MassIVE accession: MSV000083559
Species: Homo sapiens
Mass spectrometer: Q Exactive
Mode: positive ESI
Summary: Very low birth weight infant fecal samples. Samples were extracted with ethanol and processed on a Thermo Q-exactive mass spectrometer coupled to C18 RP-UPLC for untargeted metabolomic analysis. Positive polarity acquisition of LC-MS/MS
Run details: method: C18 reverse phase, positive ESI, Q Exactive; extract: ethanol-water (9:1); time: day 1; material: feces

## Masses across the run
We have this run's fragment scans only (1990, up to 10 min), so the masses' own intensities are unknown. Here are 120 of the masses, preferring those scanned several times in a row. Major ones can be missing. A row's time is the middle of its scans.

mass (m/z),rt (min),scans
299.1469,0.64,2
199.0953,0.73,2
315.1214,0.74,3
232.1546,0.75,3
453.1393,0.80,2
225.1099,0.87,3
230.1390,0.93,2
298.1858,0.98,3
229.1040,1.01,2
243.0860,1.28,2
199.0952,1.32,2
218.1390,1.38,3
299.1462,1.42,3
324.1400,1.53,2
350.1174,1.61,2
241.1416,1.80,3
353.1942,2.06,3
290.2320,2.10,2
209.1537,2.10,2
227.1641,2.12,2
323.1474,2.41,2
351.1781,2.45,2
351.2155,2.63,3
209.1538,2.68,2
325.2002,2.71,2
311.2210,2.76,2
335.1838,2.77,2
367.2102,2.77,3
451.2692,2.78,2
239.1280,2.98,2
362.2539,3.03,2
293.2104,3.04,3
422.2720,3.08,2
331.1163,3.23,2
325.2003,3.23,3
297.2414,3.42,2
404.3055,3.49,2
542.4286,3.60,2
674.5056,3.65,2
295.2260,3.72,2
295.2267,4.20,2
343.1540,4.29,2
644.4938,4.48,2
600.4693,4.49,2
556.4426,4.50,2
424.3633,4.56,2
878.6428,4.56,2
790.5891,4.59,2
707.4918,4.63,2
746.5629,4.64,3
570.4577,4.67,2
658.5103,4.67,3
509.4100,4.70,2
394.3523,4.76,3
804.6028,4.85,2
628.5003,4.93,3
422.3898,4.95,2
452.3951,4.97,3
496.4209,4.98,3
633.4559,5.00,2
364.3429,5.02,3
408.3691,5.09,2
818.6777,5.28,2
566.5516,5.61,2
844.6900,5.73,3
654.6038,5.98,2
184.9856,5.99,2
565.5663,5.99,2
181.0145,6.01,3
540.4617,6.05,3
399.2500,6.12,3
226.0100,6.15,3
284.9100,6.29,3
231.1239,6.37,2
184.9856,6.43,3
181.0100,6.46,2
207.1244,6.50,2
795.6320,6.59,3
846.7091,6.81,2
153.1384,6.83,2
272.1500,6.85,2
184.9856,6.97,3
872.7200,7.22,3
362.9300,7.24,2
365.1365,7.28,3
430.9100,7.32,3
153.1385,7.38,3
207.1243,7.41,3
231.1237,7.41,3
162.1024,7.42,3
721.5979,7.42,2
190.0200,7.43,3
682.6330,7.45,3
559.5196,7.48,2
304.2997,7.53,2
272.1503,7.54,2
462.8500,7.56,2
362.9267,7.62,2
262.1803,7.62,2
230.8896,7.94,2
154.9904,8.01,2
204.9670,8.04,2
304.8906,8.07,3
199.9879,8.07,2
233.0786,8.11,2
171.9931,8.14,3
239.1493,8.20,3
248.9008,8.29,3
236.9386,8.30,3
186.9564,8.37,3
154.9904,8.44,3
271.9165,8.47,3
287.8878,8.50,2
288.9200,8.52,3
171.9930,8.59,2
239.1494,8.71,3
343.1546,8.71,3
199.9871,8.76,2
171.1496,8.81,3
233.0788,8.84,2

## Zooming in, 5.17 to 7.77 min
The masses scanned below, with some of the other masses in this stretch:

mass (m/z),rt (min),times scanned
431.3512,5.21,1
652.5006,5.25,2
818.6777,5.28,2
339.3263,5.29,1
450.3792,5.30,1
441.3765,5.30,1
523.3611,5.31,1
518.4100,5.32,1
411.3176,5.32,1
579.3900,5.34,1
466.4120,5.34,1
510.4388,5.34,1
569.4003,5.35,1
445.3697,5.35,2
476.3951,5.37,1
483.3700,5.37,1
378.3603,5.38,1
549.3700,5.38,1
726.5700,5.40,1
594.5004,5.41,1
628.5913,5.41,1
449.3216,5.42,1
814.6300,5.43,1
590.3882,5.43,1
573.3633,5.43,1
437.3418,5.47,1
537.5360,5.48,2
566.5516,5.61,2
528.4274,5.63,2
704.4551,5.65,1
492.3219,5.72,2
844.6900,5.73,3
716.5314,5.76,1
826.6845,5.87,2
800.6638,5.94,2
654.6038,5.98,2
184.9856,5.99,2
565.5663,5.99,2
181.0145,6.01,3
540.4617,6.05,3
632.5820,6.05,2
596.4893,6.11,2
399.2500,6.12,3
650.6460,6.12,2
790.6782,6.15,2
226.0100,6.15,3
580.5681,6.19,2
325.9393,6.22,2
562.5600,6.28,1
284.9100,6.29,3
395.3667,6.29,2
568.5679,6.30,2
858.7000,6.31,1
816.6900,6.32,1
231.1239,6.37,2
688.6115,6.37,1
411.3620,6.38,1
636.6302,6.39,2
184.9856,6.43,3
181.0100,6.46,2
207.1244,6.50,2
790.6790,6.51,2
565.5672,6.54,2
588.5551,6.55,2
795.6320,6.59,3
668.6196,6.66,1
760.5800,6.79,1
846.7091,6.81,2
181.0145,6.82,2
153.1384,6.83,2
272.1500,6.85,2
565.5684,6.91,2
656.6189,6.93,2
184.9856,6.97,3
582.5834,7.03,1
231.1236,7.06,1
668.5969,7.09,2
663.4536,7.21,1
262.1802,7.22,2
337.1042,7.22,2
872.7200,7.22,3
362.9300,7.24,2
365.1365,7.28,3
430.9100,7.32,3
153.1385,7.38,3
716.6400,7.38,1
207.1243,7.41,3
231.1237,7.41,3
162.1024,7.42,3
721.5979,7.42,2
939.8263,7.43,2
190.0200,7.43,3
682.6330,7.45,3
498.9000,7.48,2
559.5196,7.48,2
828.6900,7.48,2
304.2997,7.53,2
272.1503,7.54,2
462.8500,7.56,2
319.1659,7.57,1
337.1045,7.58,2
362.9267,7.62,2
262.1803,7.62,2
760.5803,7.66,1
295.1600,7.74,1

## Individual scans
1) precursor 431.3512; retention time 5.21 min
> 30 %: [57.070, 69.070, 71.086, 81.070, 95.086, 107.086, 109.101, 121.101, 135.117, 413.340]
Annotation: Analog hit: cholestan-6-oxo-3,5-diol (LMST01010126) | CC(C)CCCC(C)C1CCC2C3CC(=O)C4(O)CC(O)CCC4(C)C3CCC12C | [M+H-H2O]+ | delta +30.0106 | +CH2O. 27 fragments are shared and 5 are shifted. Ion formula C28H47O3+. The formula is firmer than the structure.
Peak assignments:
- 57.070: C4H9+
- 69.070: C5H9+
- 71.086: C5H11+
- 81.070: C6H9+
- 95.086: C7H11+
- 107.086: C8H11+
- 109.101: C8H13+
- 121.101: C9H13+
- 135.117: C10H15+
- 413.340: C28H45O2+ (loss of H2O)

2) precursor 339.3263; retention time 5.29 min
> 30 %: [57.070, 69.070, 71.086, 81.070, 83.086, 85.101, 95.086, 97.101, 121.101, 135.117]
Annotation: Ion C22H43O2+, likely [M+H-H2O]+ of C22H44O3; structure open. (p = 0.83). Class: Fatty Acyls.
Peak assignments:
- 57.070: C4H9+
- 69.070: C5H9+
- 71.086: C5H11+
- 81.070: C6H9+
- 83.086: C6H11+
- 85.101: C6H13+
- 95.086: C7H11+
- 97.101: C7H13+
- 121.101: C9H13+
- 135.117: C10H15+

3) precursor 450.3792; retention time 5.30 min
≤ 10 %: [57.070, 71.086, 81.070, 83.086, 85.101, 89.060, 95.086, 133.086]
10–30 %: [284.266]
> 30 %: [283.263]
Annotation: Composition C24H52NO6+; not identified further. Much of the strong signal is not assigned to this ion.

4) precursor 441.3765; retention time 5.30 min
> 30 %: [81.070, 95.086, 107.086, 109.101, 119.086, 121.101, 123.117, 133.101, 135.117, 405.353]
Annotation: Tentative formulas, best first: C27H53O2S+, score 0.63. The first would be C27H52O2S as [M+H]+. If C27H53O2S+: assigned product ions: 405.353 C27H49S+, 135.117 C10H15+, 133.101 C10H13+, 123.117 C9H15+, 121.101 C9H13+, 119.086 C9H11+, 109.101 C8H13+, 107.086 C8H11+, 95.086 C7H11+, 81.070 C6H9+.

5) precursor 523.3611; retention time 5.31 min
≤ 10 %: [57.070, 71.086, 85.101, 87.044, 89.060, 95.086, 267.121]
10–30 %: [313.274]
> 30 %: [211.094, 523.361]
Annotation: Ion formula probably C28H52NaO7+.
Peak assignments:
- 57.070: C4H9+
- 71.086: C5H11+
- 85.101: C6H13+
- 87.044: C4H7O2+
- 95.086: C7H11+
- 211.094: C9H16NaO4+
- 267.121: C12H20NaO5+
- 313.274: C19H37O3+
- 523.361: C28H52NaO7+ precursor

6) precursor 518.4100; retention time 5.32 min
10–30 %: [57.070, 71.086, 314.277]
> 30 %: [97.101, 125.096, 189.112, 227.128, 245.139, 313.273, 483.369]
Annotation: Ion formula probably C28H56NO7+.
Peak assignments:
- 57.070: C4H9+
- 71.086: C5H11+
- 97.101: C7H13+
- 125.096: C8H13O+
- 189.112: C9H17O4+
- 227.128: C12H19O4+
- 245.139: C12H21O5+
- 313.273: C19H37O3+
- 483.369: C28H51O6+ (loss of H2O + NH3)

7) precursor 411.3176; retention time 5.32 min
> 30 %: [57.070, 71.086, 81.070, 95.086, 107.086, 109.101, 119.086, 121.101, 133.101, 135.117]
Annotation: Fragments with one fitting formula: 135.117 C10H15+, 133.101 C10H13+, 121.101 C9H13+, 119.086 C9H11+, 109.101 C8H13+, 107.086 C8H11+, 95.086 C7H11+, 81.070 C6H9+, 71.086 C5H11+, 57.070 C4H9+.

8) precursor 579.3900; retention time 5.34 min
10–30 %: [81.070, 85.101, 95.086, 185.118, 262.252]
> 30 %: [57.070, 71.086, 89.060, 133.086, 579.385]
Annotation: Tentative formulas, best first: C33H55O8+, score 0.52. The first would be C33H54O8 as [M+H]+. If C33H55O8+: assigned product ions: 185.118 C10H17O3+, 95.086 C7H11+, 85.101 C6H13+, 81.070 C6H9+, 71.086 C5H11+, 57.070 C4H9+.

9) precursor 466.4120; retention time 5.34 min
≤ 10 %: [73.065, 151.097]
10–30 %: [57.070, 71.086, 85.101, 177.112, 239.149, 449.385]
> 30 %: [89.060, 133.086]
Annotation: Tentatively CCCCCCCCCCCCCCCOCCOCCOCCOCCOCCO or a related isomer (C25H52O6, [M+NH4]+). (p = 0.55).
Peak assignments:
- 57.070: C4H9+
- 71.086: C5H11+
- 73.065: C4H9O+
- 85.101: C6H13+
- 151.097: C6H15O4+
- 239.149: C10H23O6+
- 449.385: C25H53O6+ (loss of NH3)

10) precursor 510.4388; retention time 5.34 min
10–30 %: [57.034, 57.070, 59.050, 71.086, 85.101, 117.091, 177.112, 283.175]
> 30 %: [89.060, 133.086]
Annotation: Tentatively CCCCCCCCCCCCCCCOCCOCCOCCOCCOCCOCCO or a related isomer (C27H56O7, [M+NH4]+). (p = 0.61). Class: Organooxygen compounds.
Peak assignments:
- 57.034: C3H5O+
- 57.070: C4H9+
- 59.050: C3H7O+
- 71.086: C5H11+
- 85.101: C6H13+
- 117.091: C6H13O2+
- 283.175: C12H27O7+

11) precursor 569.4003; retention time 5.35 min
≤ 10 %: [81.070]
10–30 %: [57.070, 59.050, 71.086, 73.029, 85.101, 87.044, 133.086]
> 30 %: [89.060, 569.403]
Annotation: Ion formula probably C30H58NaO8+. This ion alone may not settle the call. (p = 0.66).
Peak assignments:
- 57.070: C4H9+
- 59.050: C3H7O+
- 71.086: C5H11+
- 73.029: C3H5O2+
- 81.070: C6H9+
- 85.101: C6H13+
- 87.044: C4H7O2+
- 569.403: C30H58NaO8+ precursor

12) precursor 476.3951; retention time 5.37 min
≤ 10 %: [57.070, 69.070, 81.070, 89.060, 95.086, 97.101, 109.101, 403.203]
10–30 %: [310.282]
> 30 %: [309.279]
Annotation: Composition C26H54NO6+; not identified further. Much of the strong signal is not assigned to this ion.

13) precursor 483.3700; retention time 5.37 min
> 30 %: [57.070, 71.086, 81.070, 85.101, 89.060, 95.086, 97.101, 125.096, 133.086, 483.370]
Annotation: Ion formula probably C28H51O6+. Possibly formed in the source. (p = 0.83).
Peak assignments:
- 57.070: C4H9+
- 71.086: C5H11+
- 81.070: C6H9+
- 85.101: C6H13+
- 95.086: C7H11+
- 97.101: C7H13+
- 125.096: C8H13O+
- 483.370: C28H51O6+ precursor

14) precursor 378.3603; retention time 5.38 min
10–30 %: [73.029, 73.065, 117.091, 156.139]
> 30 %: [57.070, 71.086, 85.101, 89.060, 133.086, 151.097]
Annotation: Ion formula probably C21H48NO4+. A better scan would help confirm this. (p = 0.87).
Peak assignments:
- 57.070: C4H9+
- 71.086: C5H11+
- 73.029: C3H5O2+
- 73.065: C4H9O+
- 85.101: C6H13+
- 117.091: C6H13O2+
- 151.097: C6H15O4+
- 156.139: C9H18NO+

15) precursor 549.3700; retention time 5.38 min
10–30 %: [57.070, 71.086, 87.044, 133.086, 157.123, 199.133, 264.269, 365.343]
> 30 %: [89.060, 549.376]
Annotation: Fragments with one fitting formula: 89.060 C4H9O2+, 87.044 C4H7O2+, 71.086 C5H11+, 57.070 C4H9+.

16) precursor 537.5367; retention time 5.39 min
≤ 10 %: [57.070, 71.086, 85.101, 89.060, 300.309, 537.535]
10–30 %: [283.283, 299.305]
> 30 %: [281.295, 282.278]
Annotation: Tentatively N-[2-(hexadecanoylamino)ethyl]hexadecanamide, CCCCCCCCCCCCCCCC(=O)NCCNC(=O)CCCCCCCCCCCCCCC or a related isomer (C34H68N2O2, [M+H]+). (p = 0.67). Class: Fatty Acyls.
Peak assignments:
- 281.295: C18H37N2+
- 282.278: C18H36NO+
- 299.305: C18H39N2O+
- 537.535: C34H69N2O2+ precursor

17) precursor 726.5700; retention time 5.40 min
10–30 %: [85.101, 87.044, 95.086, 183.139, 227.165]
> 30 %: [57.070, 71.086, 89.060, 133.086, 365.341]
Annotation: Ion formula probably C38H80NO11+. This ion alone may not settle the call. (p = 0.85).
Peak assignments:
- 57.070: C4H9+
- 71.086: C5H11+
- 85.101: C6H13+
- 87.044: C4H7O2+
- 95.086: C7H11+
- 183.139: C11H19O2+
- 227.165: C13H23O3+
- 365.341: C24H45O2+

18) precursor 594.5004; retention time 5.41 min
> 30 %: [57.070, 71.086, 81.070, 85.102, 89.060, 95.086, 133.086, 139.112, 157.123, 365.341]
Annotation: Fragments with one fitting formula: 157.123 C9H17O2+, 95.086 C7H11+, 89.060 C4H9O2+, 85.102 C6H13+, 81.070 C6H9+, 71.086 C5H11+, 57.070 C4H9+.

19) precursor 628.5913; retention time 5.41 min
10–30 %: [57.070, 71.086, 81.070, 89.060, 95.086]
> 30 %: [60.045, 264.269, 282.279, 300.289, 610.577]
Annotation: A weak lead: Cer 38:0;O4, C38H77NO5, [M+H]+. A better scan would help confirm this. (p = 0.50).
Peak assignments:
- 57.070: C4H9+
- 60.045: C2H6NO+
- 71.086: C5H11+
- 81.070: C6H9+
- 95.086: C7H11+
- 264.269: C18H34N+
- 282.279: C18H36NO+
- 300.289: C18H38NO2+
- 610.577: C38H76NO4+ (loss of H2O)

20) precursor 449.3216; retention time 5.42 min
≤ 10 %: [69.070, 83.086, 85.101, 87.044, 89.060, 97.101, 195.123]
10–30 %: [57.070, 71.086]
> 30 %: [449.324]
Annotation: Ion formula probably C25H46NaO5+. A better scan would help confirm this. (p = 0.67).
Peak assignments:
- 57.070: C4H9+
- 69.070: C5H9+
- 71.086: C5H11+
- 83.086: C6H11+
- 85.101: C6H13+
- 87.044: C4H7O2+
- 97.101: C7H13+
- 195.123: C8H19O5+
- 449.324: C25H46NaO5+ precursor

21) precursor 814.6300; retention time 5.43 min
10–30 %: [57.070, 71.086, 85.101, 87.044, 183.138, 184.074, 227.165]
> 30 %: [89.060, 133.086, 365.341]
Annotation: Ion C42H88NO13+, likely [M+NH4]+ of C42H84O13; structure open. A better scan would help confirm this. (p = 0.72).
Candidates for C42H84O13 [M+NH4]+, with the chance of each:
- CCCCCCCCC=CCCCCCCCCOCCOCCOCCOCCOCCOCCOCCOCCOCCOCCOCCOCCO (in silico) (0.10)
- not listed (0.90)
Peak assignments:
- 57.070: C4H9+
- 71.086: C5H11+
- 85.101: C6H13+
- 87.044: C4H7O2+
- 89.060: C4H9O2+
- 133.086: C6H13O3+
- 183.138: C11H19O2+
- 227.165: C13H23O3+
- 365.341: C24H45O2+

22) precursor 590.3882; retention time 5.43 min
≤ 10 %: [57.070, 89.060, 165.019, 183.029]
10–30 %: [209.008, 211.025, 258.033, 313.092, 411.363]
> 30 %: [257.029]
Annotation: Fragments with one fitting formula: 89.060 C4H9O2+, 57.070 C4H9+.

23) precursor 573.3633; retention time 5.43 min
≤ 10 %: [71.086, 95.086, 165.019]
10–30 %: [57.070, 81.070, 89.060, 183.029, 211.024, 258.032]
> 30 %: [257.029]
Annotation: Fragments with one fitting formula: 95.086 C7H11+, 89.060 C4H9O2+, 81.070 C6H9+, 71.086 C5H11+, 57.070 C4H9+.

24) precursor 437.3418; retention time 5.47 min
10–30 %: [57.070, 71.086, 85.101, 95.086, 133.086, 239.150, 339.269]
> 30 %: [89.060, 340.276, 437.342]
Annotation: Composition C30H45O2+; not identified further. This ion alone may not settle the call. (p = 0.91).
Peak assignments:
- 57.070: C4H9+
- 71.086: C5H11+
- 85.101: C6H13+
- 95.086: C7H11+
- 339.269: C24H35O+ (loss of C6H10O)
- 340.276: C24H36O+•
- 437.342: C30H45O2+ precursor

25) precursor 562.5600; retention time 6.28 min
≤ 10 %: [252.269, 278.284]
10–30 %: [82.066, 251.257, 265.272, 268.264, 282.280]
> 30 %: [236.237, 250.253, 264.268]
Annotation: Ion C37H72NO2+, likely [M+H-H2O]+ of C37H73NO3; structure open. (p = 0.95).
Peak assignments:
- 82.066: C5H8N+
- 236.237: C16H30N+
- 250.253: C17H32N+
- 252.269: C17H34N+
- 264.268: C18H34N+
- 268.264: C17H34NO+
- 278.284: C19H36N+
- 282.280: C18H36NO+

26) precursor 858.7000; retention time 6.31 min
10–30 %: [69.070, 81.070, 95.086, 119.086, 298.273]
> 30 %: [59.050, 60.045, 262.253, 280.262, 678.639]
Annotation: Ion formula probably C49H96NO10+. (p = 0.51).
Peak assignments:
- 59.050: C3H7O+
- 60.045: C2H6NO+
- 69.070: C5H9+
- 81.070: C6H9+
- 95.086: C7H11+
- 119.086: C9H11+
- 262.253: C18H32N+
- 280.262: C18H34NO+
- 298.273: C18H36NO2+
- 678.639: C43H84NO4+

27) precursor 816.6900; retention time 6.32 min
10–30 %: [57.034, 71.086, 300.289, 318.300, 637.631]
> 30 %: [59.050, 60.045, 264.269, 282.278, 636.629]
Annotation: Probably HexCer 41:0;O3, C47H93NO9, as [M+H]+. (p = 0.87).
Peak assignments:
- 57.034: C3H5O+
- 59.050: C3H7O+
- 60.045: C2H6NO+
- 71.086: C5H11+
- 264.269: C18H34N+
- 282.278: C18H36NO+
- 300.289: C18H38NO2+
- 318.300: C18H40NO3+
- 636.629: C41H82NO3+

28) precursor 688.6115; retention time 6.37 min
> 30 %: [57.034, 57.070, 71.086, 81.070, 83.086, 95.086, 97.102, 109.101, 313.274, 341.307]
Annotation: Ion C40H82NO7+, likely [M+NH4]+ of C40H78O7; structure open. (p = 0.97). Class: Glycerolipids.
Candidates for C40H78O7 [M+NH4]+, with the chance of each:
- CCCCCCCCCCCCCCCCCC(=O)OCC(O)COCC(O)COC(=O)CCCCCCCCCCCCCCC (in silico) (0.08)
- CCCCCCCCCCCCCCCCCC(=O)OCC(CO)OC(CO)COC(=O)CCCCCCCCCCCCCCC (0.06)
- CC(C)CCCCCCCCCCCCCCC(=O)OCC(O)COCC(O)COC(=O)CCCCCCCCCCCCC(C)C (in silico) (0.05)
- not listed (0.81)
Peak assignments:
- 57.034: C3H5O+
- 57.070: C4H9+
- 71.086: C5H11+
- 81.070: C6H9+
- 83.086: C6H11+
- 95.086: C7H11+
- 97.102: C7H13+
- 109.101: C8H13+
- 313.274: C19H37O3+
- 341.307: C21H41O3+

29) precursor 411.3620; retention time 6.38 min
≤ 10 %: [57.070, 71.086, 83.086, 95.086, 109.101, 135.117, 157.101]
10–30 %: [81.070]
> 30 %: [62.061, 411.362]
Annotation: Ion formula probably C29H47O+. A better scan would help confirm this. (p = 0.82).
Candidates for C29H46O [M+H]+, with the chance of each:
- C=C1C(=O)CC2CCC3(C)C4CCC5(C)C(C(C)CCCC(C)C)CCC5C4CC123 (0.09)
- C=C1C(=C)C2(C)C(CCC3C4CCC(C(C)CCCC(C)C)C4(C)CCC32)CC1=O (0.08)
- Stigmasta-3,5-dien-7-one, CCC(CCC(C)C1CCC2C3C(=O)C=C4C=CCCC4(C)C3CCC12C)C(C)C (0.07)
- CCC(CCC(C)C1CCC2C3CC=C4CC(=O)C=CC4(C)C3CCC12C)C(C)C (0.04)
- not listed (0.72)
Peak assignments:
- 57.070: C4H9+
- 71.086: C5H11+
- 81.070: C6H9+
- 83.086: C6H11+
- 95.086: C7H11+
- 109.101: C8H13+
- 135.117: C10H15+
- 157.101: C12H13+
- 411.362: C29H47O+ precursor

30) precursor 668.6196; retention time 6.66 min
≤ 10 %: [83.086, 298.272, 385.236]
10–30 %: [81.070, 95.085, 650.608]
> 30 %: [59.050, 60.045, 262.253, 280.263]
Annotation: Composition C41H82NO5+; not identified further. (p = 0.98). Class: Sphingolipids.
Peak assignments:
- 59.050: C3H7O+
- 60.045: C2H6NO+
- 81.070: C6H9+
- 83.086: C6H11+
- 95.085: C7H11+
- 262.253: C18H32N+
- 280.263: C18H34NO+
- 650.608: C41H80NO4+ (loss of H2O)

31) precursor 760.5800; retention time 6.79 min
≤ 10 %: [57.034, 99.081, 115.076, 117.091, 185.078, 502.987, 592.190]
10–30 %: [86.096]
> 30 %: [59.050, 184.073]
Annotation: Composition C42H83NO8P+; not identified further. (p = 0.96). Class: Glycerophospholipids.
Peak assignments:
- 57.034: C3H5O+
- 59.050: C3H7O+
- 86.096: C5H12N+
- 99.081: C6H11O+
- 115.076: C6H11O2+
- 117.091: C6H13O2+
- 184.073: C5H15NO4P+

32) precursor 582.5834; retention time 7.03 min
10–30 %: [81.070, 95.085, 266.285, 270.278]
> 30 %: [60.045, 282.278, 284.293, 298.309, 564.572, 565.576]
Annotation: Ion C37H76NO3+, likely [M+H]+ of C37H75NO3; structure open. (p = 0.98). Class: Sphingolipids.
Peak assignments:
- 60.045: C2H6NO+
- 81.070: C6H9+
- 95.085: C7H11+
- 266.285: C18H36N+
- 270.278: C17H36NO+
- 282.278: C18H36NO+
- 284.293: C18H38NO+
- 298.309: C19H40NO+
- 564.572: C37H74NO2+ (loss of H2O)

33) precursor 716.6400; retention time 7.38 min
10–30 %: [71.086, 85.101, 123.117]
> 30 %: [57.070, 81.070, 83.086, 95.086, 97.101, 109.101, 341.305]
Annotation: Ion C42H86NO7+, likely [M+NH4]+ of C42H82O7; structure open. (p = 0.98). Class: Glycerolipids.
Candidates for C42H82O7 [M+NH4]+, with the chance of each:
- CCCCCCCCCCCCCCCCCC(=O)OCC(COCC(O)CO)OC(=O)CCCCCCCCCCCCCCCCC (0.16)
- CCCCCCCCCCCCCCCCCC(=O)OCC(COC(=O)CCCCCCCCCCCCCCCCC)OCC(O)CO (in silico) (0.06)
- CCCCCCCCCCCCCCCCCC(=O)OCC(O)COCC(CO)OC(=O)CCCCCCCCCCCCCCCCC (0.05)
- CC(C)CCCCCCCCCCCCCCC(=O)OCC(O)COCC(O)COC(=O)CCCCCCCCCCCCCCC(C)C (0.05)
- CCCCCCCCCCCCCCCCCC(=O)OCC(O)COCC(O)COC(=O)CCCCCCCCCCCCCCCCC (0.04)
- not listed (0.64)
Peak assignments:
- 57.070: C4H9+
- 71.086: C5H11+
- 81.070: C6H9+
- 83.086: C6H11+
- 85.101: C6H13+
- 95.086: C7H11+
- 97.101: C7H13+
- 109.101: C8H13+
- 123.117: C9H15+
- 341.305: C21H41O3+

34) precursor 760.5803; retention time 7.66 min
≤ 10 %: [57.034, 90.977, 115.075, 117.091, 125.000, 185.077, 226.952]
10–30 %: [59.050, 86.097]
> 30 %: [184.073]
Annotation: Ion C42H83NO8P+, likely [M+H]+ of C42H82NO8P; structure open. (p = 0.92). Class: Glycerophospholipids.
Peak assignments:
- 59.050: C3H7O+
- 86.097: C5H12N+
- 184.073: C5H15NO4P+

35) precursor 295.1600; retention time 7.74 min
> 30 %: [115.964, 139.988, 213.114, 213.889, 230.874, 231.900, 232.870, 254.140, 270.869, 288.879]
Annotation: No annotation.

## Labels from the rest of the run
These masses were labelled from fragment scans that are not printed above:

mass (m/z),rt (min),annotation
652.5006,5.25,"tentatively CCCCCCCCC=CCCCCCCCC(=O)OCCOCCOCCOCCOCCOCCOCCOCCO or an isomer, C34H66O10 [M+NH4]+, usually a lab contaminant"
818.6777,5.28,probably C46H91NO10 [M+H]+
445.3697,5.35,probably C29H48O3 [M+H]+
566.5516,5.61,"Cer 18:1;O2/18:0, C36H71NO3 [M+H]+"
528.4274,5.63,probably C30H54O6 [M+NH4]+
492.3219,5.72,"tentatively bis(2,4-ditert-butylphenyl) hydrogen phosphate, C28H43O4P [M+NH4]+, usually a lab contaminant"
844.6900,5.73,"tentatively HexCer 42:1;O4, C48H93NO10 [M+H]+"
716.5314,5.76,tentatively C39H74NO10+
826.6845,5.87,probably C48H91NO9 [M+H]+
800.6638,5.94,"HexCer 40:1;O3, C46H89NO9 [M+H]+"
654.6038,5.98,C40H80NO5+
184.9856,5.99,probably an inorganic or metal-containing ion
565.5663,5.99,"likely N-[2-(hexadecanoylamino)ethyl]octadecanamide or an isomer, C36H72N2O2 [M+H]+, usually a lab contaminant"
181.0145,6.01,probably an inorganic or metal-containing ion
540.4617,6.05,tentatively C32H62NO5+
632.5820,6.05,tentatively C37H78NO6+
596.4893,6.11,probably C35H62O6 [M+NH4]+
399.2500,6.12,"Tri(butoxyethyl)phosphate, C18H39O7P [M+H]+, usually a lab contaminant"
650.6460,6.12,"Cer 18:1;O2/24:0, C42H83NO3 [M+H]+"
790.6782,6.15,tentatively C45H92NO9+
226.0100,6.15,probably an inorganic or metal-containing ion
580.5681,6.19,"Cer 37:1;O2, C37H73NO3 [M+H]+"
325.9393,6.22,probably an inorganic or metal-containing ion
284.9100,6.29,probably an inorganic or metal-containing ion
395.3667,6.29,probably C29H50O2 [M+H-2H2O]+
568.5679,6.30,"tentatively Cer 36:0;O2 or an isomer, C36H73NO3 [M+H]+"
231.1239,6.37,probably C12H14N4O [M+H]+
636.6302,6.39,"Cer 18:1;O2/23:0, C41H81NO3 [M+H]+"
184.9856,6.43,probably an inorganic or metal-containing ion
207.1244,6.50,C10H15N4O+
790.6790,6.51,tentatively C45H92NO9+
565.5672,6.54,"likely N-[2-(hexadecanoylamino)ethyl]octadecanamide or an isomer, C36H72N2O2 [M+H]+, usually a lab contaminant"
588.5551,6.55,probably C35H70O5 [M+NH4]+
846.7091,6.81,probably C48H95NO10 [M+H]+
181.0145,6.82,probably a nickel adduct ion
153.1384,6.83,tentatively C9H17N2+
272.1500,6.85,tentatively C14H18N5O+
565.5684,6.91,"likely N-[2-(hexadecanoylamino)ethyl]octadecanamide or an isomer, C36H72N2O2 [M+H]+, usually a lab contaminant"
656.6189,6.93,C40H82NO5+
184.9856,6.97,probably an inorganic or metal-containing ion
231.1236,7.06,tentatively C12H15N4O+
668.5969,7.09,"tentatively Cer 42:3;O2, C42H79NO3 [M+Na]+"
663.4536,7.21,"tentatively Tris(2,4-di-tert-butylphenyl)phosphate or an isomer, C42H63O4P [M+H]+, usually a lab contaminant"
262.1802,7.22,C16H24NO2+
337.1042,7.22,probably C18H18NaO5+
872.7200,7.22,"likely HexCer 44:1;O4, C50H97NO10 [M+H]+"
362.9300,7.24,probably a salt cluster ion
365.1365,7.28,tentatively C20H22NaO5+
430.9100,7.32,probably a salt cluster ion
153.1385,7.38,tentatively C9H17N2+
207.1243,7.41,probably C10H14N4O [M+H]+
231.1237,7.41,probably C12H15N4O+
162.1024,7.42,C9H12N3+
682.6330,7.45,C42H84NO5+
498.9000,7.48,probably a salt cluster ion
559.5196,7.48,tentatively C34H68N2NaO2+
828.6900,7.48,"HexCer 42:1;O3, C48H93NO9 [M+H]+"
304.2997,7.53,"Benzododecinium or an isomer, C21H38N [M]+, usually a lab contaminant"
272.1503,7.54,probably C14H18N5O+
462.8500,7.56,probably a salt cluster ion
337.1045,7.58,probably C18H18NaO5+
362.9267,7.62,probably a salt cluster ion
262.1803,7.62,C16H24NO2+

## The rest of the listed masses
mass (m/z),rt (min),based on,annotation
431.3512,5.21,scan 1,C28H47O3+
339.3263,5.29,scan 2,probably C22H44O3 [M+H-H2O]+
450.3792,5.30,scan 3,probably C24H52NO6+ (the spectrum may be mixed)
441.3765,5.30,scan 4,unknown
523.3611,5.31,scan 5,tentatively C28H52NaO7+
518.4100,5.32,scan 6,tentatively C28H56NO7+
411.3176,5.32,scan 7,unknown
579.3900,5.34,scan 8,unknown
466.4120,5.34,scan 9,"tentatively CCCCCCCCCCCCCCCOCCOCCOCCOCCOCCO or an isomer, C25H52O6 [M+NH4]+, usually a lab contaminant"
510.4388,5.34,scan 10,"tentatively CCCCCCCCCCCCCCCOCCOCCOCCOCCOCCOCCO or an isomer, C27H56O7 [M+NH4]+, usually a lab contaminant"
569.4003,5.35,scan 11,tentatively C30H58NaO8+
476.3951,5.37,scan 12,probably C26H54NO6+ (the spectrum may be mixed)
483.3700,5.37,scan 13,tentatively C28H51O6+
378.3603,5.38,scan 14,tentatively C21H48NO4+
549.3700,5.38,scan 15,unknown
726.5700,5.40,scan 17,tentatively C38H80NO11+
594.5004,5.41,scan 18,unknown
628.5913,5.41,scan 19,"tentatively Cer 38:0;O4, C38H77NO5 [M+H]+"
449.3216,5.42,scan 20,tentatively C25H46NaO5+
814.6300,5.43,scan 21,probably C42H84O13 [M+NH4]+
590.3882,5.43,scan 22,unknown
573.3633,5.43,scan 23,unknown
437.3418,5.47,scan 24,probably C30H45O2+
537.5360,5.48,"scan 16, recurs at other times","tentatively N-[2-(hexadecanoylamino)ethyl]hexadecanamide or an isomer, C34H68N2O2 [M+H]+, usually a lab contaminant (perhaps background, or a peak's tail)"
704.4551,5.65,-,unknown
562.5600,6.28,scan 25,probably C37H73NO3 [M+H-H2O]+
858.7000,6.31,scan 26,tentatively C49H96NO10+
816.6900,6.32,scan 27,"likely HexCer 41:0;O3, C47H93NO9 [M+H]+"
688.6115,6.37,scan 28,probably C40H78O7 [M+NH4]+
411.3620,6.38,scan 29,tentatively C29H47O+
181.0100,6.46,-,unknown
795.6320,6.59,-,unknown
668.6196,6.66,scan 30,C41H82NO5+
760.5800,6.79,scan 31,C42H83NO8P+
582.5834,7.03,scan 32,probably C37H75NO3 [M+H]+
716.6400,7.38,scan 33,probably C42H82O7 [M+NH4]+
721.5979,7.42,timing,probably [M+Na]+ of the molecule that gives 716.6400 (C42H82O7)
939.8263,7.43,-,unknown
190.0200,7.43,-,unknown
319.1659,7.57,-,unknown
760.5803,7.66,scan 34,probably C42H82NO8P [M+H]+
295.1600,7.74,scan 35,unknown

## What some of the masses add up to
- At 7.38 min, 2 masses probably come from one molecule, C42H82O7: 716.6400 [M+NH4]+ and 721.5979 [M+Na]+.